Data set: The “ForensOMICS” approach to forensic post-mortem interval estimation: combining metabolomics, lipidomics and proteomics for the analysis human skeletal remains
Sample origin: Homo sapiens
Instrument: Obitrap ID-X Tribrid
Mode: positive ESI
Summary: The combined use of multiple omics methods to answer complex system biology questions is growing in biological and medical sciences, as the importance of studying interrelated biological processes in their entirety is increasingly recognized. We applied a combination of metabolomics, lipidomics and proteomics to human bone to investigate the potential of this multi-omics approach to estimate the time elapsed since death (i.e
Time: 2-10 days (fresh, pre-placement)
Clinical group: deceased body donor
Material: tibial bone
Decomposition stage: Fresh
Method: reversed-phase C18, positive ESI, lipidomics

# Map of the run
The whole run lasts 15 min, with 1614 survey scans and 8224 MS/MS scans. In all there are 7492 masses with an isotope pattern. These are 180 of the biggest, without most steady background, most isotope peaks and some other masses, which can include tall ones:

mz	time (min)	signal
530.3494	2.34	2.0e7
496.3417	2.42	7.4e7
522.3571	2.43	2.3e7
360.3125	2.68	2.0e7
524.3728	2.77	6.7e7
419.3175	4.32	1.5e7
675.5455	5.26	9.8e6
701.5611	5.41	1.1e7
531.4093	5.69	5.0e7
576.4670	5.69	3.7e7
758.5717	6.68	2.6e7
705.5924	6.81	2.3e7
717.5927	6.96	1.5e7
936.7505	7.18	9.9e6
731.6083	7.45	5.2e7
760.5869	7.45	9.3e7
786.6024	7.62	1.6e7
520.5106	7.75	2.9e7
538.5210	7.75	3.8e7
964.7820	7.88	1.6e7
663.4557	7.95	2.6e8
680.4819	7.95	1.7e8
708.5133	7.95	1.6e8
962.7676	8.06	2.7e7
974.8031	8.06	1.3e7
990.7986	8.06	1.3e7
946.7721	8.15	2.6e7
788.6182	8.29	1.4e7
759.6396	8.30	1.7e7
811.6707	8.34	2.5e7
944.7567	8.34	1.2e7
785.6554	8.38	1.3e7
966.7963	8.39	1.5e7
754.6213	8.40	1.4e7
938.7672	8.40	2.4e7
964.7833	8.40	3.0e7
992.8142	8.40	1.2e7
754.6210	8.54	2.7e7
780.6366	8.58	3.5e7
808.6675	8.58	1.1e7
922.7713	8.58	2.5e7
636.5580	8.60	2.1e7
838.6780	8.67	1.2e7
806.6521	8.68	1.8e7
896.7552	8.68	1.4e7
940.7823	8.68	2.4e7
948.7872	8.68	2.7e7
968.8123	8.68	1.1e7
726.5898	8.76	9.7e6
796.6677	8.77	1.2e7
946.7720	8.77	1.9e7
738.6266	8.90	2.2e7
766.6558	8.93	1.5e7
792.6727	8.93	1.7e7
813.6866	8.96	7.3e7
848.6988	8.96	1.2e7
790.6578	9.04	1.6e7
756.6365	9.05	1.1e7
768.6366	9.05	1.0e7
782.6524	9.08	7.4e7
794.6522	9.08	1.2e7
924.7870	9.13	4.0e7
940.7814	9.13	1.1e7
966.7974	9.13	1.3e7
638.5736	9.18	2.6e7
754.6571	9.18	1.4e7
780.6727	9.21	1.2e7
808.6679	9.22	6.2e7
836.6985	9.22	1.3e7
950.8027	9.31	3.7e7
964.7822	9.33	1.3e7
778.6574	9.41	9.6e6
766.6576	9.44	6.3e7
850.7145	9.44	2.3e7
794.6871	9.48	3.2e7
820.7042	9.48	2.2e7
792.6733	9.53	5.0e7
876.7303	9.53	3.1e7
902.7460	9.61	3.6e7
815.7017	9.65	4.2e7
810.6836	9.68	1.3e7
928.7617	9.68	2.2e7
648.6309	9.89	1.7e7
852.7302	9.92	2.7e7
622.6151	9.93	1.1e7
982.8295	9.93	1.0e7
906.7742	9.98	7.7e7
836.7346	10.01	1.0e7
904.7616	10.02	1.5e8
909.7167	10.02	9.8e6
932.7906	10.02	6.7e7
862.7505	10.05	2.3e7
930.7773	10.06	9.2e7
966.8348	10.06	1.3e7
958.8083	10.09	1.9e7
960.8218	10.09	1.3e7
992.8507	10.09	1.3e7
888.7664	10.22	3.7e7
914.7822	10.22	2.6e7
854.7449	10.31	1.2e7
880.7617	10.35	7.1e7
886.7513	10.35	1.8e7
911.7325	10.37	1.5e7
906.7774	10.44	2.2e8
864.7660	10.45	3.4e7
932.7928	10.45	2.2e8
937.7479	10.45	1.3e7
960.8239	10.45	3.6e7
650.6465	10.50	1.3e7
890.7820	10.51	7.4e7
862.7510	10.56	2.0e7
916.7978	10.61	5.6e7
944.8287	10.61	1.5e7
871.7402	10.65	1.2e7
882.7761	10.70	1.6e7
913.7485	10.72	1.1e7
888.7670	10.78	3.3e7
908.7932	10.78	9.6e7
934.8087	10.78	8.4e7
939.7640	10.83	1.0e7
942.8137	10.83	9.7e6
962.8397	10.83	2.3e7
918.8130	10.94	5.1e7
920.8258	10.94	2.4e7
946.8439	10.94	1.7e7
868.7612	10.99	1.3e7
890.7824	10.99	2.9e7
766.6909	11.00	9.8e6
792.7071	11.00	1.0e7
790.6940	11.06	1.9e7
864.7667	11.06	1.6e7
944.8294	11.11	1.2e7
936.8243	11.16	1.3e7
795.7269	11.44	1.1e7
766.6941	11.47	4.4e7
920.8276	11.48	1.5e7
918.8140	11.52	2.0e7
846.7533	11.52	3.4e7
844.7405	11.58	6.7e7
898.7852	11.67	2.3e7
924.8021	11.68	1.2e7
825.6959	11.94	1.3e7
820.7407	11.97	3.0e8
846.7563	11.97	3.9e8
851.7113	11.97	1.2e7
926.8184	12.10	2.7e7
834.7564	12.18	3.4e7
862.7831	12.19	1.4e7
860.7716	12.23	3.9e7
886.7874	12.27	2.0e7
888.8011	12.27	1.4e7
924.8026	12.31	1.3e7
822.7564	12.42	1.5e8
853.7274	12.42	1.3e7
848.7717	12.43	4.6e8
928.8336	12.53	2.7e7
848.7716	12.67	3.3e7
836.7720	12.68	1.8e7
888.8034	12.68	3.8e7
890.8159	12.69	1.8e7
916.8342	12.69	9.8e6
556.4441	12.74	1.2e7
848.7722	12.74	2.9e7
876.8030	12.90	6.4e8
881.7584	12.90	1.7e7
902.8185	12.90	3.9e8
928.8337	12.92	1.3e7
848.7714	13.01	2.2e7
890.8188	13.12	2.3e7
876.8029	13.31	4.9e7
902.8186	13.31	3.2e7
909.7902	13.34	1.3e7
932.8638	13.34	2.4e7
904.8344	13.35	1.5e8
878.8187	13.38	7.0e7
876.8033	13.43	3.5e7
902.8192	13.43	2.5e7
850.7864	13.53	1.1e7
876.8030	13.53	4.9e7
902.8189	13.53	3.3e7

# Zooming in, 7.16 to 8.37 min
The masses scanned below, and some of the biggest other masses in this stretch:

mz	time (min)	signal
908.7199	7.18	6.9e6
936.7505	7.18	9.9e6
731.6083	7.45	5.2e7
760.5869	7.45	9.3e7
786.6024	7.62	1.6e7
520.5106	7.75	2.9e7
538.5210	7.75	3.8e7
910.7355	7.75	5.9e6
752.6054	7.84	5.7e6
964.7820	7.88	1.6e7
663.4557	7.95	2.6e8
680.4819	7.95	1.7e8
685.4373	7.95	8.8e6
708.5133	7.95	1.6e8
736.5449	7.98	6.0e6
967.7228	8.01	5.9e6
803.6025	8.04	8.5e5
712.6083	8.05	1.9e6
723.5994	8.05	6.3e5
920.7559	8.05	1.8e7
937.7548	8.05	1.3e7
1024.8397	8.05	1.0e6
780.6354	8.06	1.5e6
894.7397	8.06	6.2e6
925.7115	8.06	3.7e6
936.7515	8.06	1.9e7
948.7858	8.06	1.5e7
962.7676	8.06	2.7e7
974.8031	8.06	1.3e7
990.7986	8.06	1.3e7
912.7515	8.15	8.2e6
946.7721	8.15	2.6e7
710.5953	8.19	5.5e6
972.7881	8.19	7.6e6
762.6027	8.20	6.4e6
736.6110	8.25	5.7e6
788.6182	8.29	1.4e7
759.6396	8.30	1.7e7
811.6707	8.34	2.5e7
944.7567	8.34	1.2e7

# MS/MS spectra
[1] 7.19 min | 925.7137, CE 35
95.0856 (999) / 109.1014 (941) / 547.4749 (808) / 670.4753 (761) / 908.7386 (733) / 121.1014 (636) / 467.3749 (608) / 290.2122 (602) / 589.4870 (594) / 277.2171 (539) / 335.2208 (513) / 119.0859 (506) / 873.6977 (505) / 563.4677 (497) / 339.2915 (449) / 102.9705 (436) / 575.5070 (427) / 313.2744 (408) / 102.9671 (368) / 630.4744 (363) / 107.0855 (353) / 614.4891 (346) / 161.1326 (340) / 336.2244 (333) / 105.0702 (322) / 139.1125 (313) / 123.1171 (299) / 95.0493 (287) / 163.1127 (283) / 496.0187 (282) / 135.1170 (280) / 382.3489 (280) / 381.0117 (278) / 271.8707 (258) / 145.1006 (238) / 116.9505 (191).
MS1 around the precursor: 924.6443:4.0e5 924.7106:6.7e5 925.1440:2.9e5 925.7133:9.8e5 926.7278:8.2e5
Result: By mass alone: 161.1326 C12H17+, 145.1006 C11H13+, 139.1125 C9H15O+, 135.1170 C10H15+, 123.1171 C9H15+, 121.1014 C9H13+, 119.0859 C9H11+, 109.1014 C8H13+, 107.0855 C8H11+, 105.0702 C8H9+, 95.0856 C7H11+, 95.0493 C6H7O+.

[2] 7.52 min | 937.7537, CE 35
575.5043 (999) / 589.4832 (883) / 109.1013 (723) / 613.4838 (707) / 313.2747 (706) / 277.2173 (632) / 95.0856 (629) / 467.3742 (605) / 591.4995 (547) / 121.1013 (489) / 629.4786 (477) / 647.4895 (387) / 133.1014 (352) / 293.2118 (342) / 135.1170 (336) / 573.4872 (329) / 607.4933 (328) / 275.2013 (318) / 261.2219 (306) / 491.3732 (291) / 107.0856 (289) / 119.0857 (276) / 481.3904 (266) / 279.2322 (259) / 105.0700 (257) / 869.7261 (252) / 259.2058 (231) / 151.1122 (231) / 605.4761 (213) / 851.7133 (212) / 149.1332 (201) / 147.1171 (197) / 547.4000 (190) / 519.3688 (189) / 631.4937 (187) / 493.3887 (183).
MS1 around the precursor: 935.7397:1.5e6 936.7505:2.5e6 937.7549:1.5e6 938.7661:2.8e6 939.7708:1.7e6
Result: By mass alone: 151.1122 C10H15O+, 149.1332 C11H17+, 147.1171 C11H15+, 135.1170 C10H15+, 121.1013 C9H13+, 119.0857 C9H11+, 109.1013 C8H13+, 107.0856 C8H11+, 105.0700 C8H9+, 95.0856 C7H11+.

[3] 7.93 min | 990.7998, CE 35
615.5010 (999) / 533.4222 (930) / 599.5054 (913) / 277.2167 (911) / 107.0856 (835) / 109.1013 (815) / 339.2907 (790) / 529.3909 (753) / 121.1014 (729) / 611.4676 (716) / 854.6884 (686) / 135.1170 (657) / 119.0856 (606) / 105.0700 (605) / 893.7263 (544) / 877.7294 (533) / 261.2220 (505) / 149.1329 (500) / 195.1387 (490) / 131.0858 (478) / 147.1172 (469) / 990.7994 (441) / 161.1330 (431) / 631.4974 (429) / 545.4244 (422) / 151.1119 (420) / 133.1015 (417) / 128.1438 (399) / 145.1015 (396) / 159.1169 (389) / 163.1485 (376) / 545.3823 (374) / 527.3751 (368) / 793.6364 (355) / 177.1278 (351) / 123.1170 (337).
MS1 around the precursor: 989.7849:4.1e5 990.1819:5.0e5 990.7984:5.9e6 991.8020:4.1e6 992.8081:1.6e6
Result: By mass alone: 163.1485 C12H19+, 161.1330 C12H17+, 159.1169 C12H15+, 151.1119 C10H15O+, 149.1329 C11H17+, 147.1172 C11H15+, 145.1015 C11H13+, 135.1170 C10H15+, 131.0858 C10H11+, 128.1438 C8H18N+, 123.1170 C9H15+, 121.1014 C9H13+, 119.0856 C9H11+, 109.1013 C8H13+, 107.0856 C8H11+, 105.0700 C8H9+.

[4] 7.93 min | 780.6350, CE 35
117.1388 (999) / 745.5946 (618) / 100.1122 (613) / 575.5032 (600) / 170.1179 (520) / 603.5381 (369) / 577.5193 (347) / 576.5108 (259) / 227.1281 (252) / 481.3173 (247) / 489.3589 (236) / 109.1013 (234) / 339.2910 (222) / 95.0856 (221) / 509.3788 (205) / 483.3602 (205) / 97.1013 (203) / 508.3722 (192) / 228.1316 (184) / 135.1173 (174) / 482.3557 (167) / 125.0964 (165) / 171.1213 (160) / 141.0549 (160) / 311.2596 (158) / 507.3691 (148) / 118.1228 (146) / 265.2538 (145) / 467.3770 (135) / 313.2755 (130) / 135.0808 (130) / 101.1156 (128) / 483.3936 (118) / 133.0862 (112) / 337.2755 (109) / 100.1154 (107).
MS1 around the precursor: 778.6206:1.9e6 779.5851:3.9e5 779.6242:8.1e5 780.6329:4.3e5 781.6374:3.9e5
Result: Ion formula probably C46H86NO8+. Estimated probability 0.55.
Peak assignments: 95.0856 = C7H11+ | 97.1013 = C7H13+ | 109.1013 = C8H13+ | 125.0964 = C8H13O+ | 135.0808 = C9H11O+ | 135.1173 = C10H15+ | 141.0549 = C7H9O3+ | 170.1179 = C9H16NO2+ | 227.1281 = C12H19O4+ | 265.2538 = C18H33O+ | 311.2596 = C19H35O3+ | 313.2755 = C22H35N+• | 337.2755 = C24H35N+• | 339.2910 = C21H39O3+ | 481.3173 = C27H45O7+ | 507.3691 = C30H51O6+ | 575.5032 = C37H67O4+ | 576.5108 = C37H68O4+• | 577.5193 = C37H69O4+

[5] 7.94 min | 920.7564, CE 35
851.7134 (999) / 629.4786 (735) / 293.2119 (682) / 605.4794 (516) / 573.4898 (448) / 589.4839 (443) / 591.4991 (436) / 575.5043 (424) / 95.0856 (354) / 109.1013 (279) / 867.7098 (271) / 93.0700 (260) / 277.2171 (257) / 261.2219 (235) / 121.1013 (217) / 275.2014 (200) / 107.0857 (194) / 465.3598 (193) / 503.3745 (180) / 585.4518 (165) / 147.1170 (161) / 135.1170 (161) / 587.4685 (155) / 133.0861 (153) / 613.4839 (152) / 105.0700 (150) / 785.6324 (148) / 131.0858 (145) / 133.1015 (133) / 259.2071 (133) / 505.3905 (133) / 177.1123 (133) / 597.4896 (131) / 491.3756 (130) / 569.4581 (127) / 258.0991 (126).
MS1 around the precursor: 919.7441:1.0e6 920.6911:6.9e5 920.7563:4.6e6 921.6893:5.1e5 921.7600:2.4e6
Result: Ion formula probably C55H102NO9+. Estimated probability 0.71.
Peak assignments: 93.0700 = C7H9+ | 95.0856 = C7H11+ | 105.0700 = C8H9+ | 107.0857 = C8H11+ | 109.1013 = C8H13+ | 121.1013 = C9H13+ | 131.0858 = C10H11+ | 135.1170 = C10H15+ | 147.1170 = C11H15+ | 261.2219 = C18H29O+ | 275.2014 = C18H27O2+ | 277.2171 = C18H29O2+ | 293.2119 = C18H29O3+ | 503.3745 = C31H51O5+ | 505.3905 = C31H53O5+ | 573.4898 = C37H65O4+ | 575.5043 = C37H67O4+ | 587.4685 = C37H63O5+ | 589.4839 = C37H65O5+ | 591.4991 = C37H67O5+ | 605.4794 = C37H65O6+ | 867.7098 = C55H95O7+

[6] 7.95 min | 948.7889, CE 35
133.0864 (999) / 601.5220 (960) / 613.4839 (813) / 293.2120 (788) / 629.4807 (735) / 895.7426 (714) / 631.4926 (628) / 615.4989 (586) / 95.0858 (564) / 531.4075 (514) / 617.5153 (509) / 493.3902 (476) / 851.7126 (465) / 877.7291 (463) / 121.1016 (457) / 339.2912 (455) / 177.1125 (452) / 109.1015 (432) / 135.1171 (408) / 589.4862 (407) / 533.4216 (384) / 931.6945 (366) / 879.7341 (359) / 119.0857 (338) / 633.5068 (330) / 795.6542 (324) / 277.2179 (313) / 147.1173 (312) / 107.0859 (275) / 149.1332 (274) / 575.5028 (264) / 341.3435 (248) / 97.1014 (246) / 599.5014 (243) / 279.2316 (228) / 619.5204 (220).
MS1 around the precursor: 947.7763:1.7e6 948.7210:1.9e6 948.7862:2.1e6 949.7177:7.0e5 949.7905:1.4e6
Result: By mass alone: 149.1332 C11H17+, 147.1173 C11H15+, 135.1171 C10H15+, 121.1016 C9H13+, 119.0857 C9H11+, 109.1015 C8H13+, 107.0859 C8H11+, 97.1014 C7H13+, 95.0858 C7H11+.

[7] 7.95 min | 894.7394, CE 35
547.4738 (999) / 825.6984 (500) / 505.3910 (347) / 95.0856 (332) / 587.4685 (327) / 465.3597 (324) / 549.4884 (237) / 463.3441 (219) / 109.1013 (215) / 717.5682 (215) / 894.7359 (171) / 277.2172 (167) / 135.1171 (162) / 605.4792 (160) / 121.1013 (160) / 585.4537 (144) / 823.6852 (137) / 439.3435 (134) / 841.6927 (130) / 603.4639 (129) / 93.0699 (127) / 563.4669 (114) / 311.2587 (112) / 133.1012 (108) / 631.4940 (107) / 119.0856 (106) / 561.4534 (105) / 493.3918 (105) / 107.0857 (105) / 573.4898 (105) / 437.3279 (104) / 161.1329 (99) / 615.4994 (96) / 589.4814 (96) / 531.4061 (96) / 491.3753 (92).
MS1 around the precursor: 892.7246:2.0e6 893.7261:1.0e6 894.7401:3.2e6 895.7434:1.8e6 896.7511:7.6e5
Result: By mass alone: 161.1329 C12H17+, 135.1171 C10H15+, 121.1013 C9H13+, 119.0856 C9H11+, 109.1013 C8H13+, 107.0857 C8H11+, 95.0856 C7H11+, 93.0699 C7H9+.

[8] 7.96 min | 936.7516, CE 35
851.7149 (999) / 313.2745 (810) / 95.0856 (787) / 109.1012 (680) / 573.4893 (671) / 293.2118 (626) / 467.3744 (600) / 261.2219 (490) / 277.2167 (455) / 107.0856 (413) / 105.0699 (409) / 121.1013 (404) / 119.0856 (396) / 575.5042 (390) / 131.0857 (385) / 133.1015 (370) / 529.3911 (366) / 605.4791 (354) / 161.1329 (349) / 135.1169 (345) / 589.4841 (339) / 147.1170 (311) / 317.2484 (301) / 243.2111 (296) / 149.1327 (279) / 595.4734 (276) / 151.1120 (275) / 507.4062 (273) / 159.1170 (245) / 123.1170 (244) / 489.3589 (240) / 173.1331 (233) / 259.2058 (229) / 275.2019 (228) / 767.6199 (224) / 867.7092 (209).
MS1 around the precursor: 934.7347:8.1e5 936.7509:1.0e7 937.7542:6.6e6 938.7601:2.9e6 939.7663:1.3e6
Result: By mass alone: 173.1331 C13H17+, 161.1329 C12H17+, 159.1170 C12H15+, 151.1120 C10H15O+, 149.1327 C11H17+, 147.1170 C11H15+, 135.1169 C10H15+, 131.0857 C10H11+, 123.1170 C9H15+, 121.1013 C9H13+, 119.0856 C9H11+, 109.1012 C8H13+, 107.0856 C8H11+, 105.0699 C8H9+, 95.0856 C7H11+.

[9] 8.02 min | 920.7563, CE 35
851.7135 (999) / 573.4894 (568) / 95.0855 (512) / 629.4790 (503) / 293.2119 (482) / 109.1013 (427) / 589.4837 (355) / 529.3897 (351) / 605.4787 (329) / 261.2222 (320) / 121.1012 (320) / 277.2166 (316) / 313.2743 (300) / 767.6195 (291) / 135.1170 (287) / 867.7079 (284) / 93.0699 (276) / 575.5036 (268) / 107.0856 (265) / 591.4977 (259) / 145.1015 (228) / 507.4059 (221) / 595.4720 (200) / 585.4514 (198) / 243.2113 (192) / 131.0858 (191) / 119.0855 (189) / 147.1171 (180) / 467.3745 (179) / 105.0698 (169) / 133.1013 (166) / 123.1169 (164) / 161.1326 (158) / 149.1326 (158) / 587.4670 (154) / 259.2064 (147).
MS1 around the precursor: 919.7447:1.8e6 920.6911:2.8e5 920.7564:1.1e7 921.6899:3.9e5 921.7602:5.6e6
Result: Ion formula probably C55H102NO9+. Estimated probability 0.71.
Peak assignments: 93.0699 = C7H9+ | 95.0855 = C7H11+ | 105.0698 = C8H9+ | 107.0856 = C8H11+ | 109.1013 = C8H13+ | 119.0855 = C9H11+ | 121.1012 = C9H13+ | 123.1169 = C9H15+ | 131.0858 = C10H11+ | 135.1170 = C10H15+ | 145.1015 = C11H13+ | 147.1171 = C11H15+ | 149.1326 = C11H17+ | 161.1326 = C12H17+ | 243.2113 = C18H27+ | 259.2064 = C18H27O+ | 261.2222 = C18H29O+ | 277.2166 = C18H29O2+ | 293.2119 = C18H29O3+ | 313.2743 = C19H37O3+ | 467.3745 = C28H51O5+ | 507.4059 = C31H55O5+ | 573.4894 = C37H65O4+ | 575.5036 = C37H67O4+ | 587.4670 = C37H63O5+ | 589.4837 = C37H65O5+ | 591.4977 = C37H67O5+ | 605.4787 = C37H65O6+ | 867.7079 = C55H95O7+

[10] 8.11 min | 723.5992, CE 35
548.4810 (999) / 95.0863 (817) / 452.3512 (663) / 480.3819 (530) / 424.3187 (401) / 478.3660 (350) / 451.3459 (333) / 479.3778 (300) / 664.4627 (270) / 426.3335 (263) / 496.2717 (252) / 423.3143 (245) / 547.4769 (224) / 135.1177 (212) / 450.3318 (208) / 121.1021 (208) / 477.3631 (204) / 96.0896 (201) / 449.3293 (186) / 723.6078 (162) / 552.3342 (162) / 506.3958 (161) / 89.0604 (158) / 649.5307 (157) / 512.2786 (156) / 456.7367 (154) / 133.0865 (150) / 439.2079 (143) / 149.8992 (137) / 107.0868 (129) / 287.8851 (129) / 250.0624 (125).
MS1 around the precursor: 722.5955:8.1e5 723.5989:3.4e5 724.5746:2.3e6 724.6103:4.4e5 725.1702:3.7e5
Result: By mass alone: 89.0604 C4H9O2+.

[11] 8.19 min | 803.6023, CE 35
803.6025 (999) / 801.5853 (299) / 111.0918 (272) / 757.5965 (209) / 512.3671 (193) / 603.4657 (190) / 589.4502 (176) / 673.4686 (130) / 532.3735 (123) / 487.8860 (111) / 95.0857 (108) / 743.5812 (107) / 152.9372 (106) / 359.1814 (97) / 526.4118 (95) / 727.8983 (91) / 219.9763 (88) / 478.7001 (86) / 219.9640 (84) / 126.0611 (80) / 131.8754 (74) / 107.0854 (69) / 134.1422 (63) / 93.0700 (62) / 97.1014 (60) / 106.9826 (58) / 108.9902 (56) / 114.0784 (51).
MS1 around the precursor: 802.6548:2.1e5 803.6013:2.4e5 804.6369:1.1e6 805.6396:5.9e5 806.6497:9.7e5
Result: Precursor loses CH2O2 to 757.5965, C2H4O2 to 743.5812. By mass alone: 111.0918 C6H11N2+, 107.0854 C8H11+, 97.1014 C7H13+, 95.0857 C7H11+, 93.0700 C7H9+.

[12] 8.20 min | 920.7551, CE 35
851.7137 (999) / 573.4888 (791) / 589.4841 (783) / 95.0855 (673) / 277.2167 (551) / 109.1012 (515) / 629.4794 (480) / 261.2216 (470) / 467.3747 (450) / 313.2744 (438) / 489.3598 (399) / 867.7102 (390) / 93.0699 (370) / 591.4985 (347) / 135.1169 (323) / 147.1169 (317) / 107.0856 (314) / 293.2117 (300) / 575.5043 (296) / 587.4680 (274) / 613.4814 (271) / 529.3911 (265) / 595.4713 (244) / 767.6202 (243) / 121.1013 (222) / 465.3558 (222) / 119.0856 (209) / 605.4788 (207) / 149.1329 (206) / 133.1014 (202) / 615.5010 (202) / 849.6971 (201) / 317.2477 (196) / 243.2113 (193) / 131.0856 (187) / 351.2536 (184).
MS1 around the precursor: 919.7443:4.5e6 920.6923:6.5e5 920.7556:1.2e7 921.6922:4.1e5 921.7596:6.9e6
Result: Ion formula probably C55H102NO9+. Estimated probability 0.71.
Peak assignments: 93.0699 = C7H9+ | 95.0855 = C7H11+ | 107.0856 = C8H11+ | 109.1012 = C8H13+ | 119.0856 = C9H11+ | 121.1013 = C9H13+ | 131.0856 = C10H11+ | 135.1169 = C10H15+ | 147.1169 = C11H15+ | 149.1329 = C11H17+ | 243.2113 = C18H27+ | 261.2216 = C18H29O+ | 277.2167 = C18H29O2+ | 293.2117 = C18H29O3+ | 313.2744 = C19H37O3+ | 317.2477 = C21H33O2+ | 351.2536 = C21H35O4+ | 467.3747 = C28H51O5+ | 573.4888 = C37H65O4+ | 575.5043 = C37H67O4+ | 587.4680 = C37H63O5+ | 589.4841 = C37H65O5+ | 591.4985 = C37H67O5+ | 605.4788 = C37H65O6+ | 615.5010 = C39H67O5+ | 849.6971 = C55H93O6+ | 867.7102 = C55H95O7+

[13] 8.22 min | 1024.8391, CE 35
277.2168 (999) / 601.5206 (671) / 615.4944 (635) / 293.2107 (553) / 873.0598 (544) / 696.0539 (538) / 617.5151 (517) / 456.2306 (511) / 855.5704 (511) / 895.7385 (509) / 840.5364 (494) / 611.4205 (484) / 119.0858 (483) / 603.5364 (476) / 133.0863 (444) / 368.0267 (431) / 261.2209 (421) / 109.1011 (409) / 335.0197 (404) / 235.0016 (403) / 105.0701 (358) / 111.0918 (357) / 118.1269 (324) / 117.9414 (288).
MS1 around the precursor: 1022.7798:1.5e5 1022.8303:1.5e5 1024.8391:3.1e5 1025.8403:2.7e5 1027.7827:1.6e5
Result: Ion formula probably C67H110NO6+. This scan alone may not settle the call. Estimated probability 0.71.
Peak assignments: 105.0701 = C8H9+ | 109.1011 = C8H13+ | 119.0858 = C9H11+ | 261.2209 = C18H29O+ | 277.2168 = C18H29O2+ | 293.2107 = C18H29O3+ | 456.2306 = C30H32O4+• | 601.5206 = C39H69O4+ | 603.5364 = C39H71O4+ | 611.4205 = C37H57NO6+• | 617.5151 = C39H69O5+ | 895.7385 = C60H97NO4+•

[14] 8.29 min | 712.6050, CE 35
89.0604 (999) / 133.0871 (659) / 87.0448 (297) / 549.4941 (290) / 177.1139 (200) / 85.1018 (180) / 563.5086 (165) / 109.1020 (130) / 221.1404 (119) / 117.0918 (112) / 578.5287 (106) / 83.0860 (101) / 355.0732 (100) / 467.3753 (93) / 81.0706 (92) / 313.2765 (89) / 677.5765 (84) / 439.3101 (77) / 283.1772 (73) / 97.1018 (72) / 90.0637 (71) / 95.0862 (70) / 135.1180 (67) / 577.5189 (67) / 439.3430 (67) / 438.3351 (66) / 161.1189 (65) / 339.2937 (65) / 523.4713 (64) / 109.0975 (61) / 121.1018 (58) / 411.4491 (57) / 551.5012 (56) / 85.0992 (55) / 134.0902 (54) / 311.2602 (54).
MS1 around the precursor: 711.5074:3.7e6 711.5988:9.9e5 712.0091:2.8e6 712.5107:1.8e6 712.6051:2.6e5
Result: By mass alone: 121.1018 C9H13+, 117.0918 C6H13O2+, 97.1018 C7H13+, 95.0862 C7H11+, 89.0604 C4H9O2+, 87.0448 C4H7O2+, 85.1018 C6H13+, 83.0860 C6H11+, 81.0706 C6H9+. The spectrum may be mixed.

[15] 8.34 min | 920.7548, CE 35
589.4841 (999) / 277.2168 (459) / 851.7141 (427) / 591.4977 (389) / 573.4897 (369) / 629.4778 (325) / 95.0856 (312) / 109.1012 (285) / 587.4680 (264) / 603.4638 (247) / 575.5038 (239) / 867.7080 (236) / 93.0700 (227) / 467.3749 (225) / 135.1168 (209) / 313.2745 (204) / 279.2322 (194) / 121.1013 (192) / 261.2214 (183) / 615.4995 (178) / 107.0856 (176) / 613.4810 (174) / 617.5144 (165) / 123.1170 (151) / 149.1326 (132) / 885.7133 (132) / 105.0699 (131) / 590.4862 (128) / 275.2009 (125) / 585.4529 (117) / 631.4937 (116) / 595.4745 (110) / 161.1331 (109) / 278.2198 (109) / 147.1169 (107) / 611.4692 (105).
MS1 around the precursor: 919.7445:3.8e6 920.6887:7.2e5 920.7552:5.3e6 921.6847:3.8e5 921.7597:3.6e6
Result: Ion formula probably C55H102NO9+.
Peak assignments: 93.0700 = C7H9+ | 95.0856 = C7H11+ | 105.0699 = C8H9+ | 107.0856 = C8H11+ | 109.1012 = C8H13+ | 121.1013 = C9H13+ | 123.1170 = C9H15+ | 135.1168 = C10H15+ | 147.1169 = C11H15+ | 149.1326 = C11H17+ | 161.1331 = C12H17+ | 261.2214 = C18H29O+ | 275.2009 = C18H27O2+ | 277.2168 = C18H29O2+ | 279.2322 = C18H31O2+ | 313.2745 = C19H37O3+ | 467.3749 = C28H51O5+ | 573.4897 = C37H65O4+ | 575.5038 = C37H67O4+ | 587.4680 = C37H63O5+ | 589.4841 = C37H65O5+ | 591.4977 = C37H67O5+ | 603.4638 = C37H63O6+ | 615.4995 = C39H67O5+ | 617.5144 = C39H69O5+ | 631.4937 = C39H67O6+ | 867.7080 = C55H95O7+

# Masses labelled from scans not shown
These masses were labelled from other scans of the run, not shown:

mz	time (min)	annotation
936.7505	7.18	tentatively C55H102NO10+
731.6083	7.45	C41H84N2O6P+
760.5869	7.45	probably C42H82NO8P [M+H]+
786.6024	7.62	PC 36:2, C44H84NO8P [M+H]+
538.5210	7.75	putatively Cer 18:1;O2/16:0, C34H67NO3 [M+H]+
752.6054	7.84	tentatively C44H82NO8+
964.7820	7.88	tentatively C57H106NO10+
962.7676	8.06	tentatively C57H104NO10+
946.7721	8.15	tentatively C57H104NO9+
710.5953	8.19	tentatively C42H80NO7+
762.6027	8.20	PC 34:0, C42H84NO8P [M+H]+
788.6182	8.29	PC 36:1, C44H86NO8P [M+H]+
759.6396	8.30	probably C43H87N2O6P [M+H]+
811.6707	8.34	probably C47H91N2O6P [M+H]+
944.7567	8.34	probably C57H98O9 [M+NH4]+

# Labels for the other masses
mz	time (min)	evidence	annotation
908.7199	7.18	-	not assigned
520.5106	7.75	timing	probably [M+H-H2O]+ of the molecule that gives 538.5210 (putatively Cer 18:1;O2/16:0)
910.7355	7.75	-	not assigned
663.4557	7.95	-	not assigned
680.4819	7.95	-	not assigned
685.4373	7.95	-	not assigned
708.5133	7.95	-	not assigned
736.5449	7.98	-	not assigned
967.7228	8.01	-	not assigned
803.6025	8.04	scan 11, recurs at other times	not assigned (perhaps background, or a peak's tail)
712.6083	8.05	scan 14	not assigned
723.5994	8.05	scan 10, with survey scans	probably an isotope peak of 722.5953
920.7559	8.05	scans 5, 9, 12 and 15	tentatively C55H102NO9+
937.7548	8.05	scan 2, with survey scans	probably an isotope peak of 936.7515
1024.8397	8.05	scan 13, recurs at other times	tentatively C67H110NO6+ (perhaps background, or a peak's tail)
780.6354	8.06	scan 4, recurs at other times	tentatively C46H86NO8+ (perhaps background, or a peak's tail)
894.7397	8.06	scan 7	not assigned
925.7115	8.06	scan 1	not assigned
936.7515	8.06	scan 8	not assigned
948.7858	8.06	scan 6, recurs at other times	not assigned (perhaps background, or a peak's tail)
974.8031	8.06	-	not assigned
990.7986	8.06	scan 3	not assigned
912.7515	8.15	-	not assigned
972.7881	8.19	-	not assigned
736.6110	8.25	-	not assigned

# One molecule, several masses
- At 7.75 min, 2 masses probably come from one molecule, putatively Cer 18:1;O2/16:0 (C34H67NO3): 538.5210 [M+H]+ and 520.5106 [M+H-H2O]+.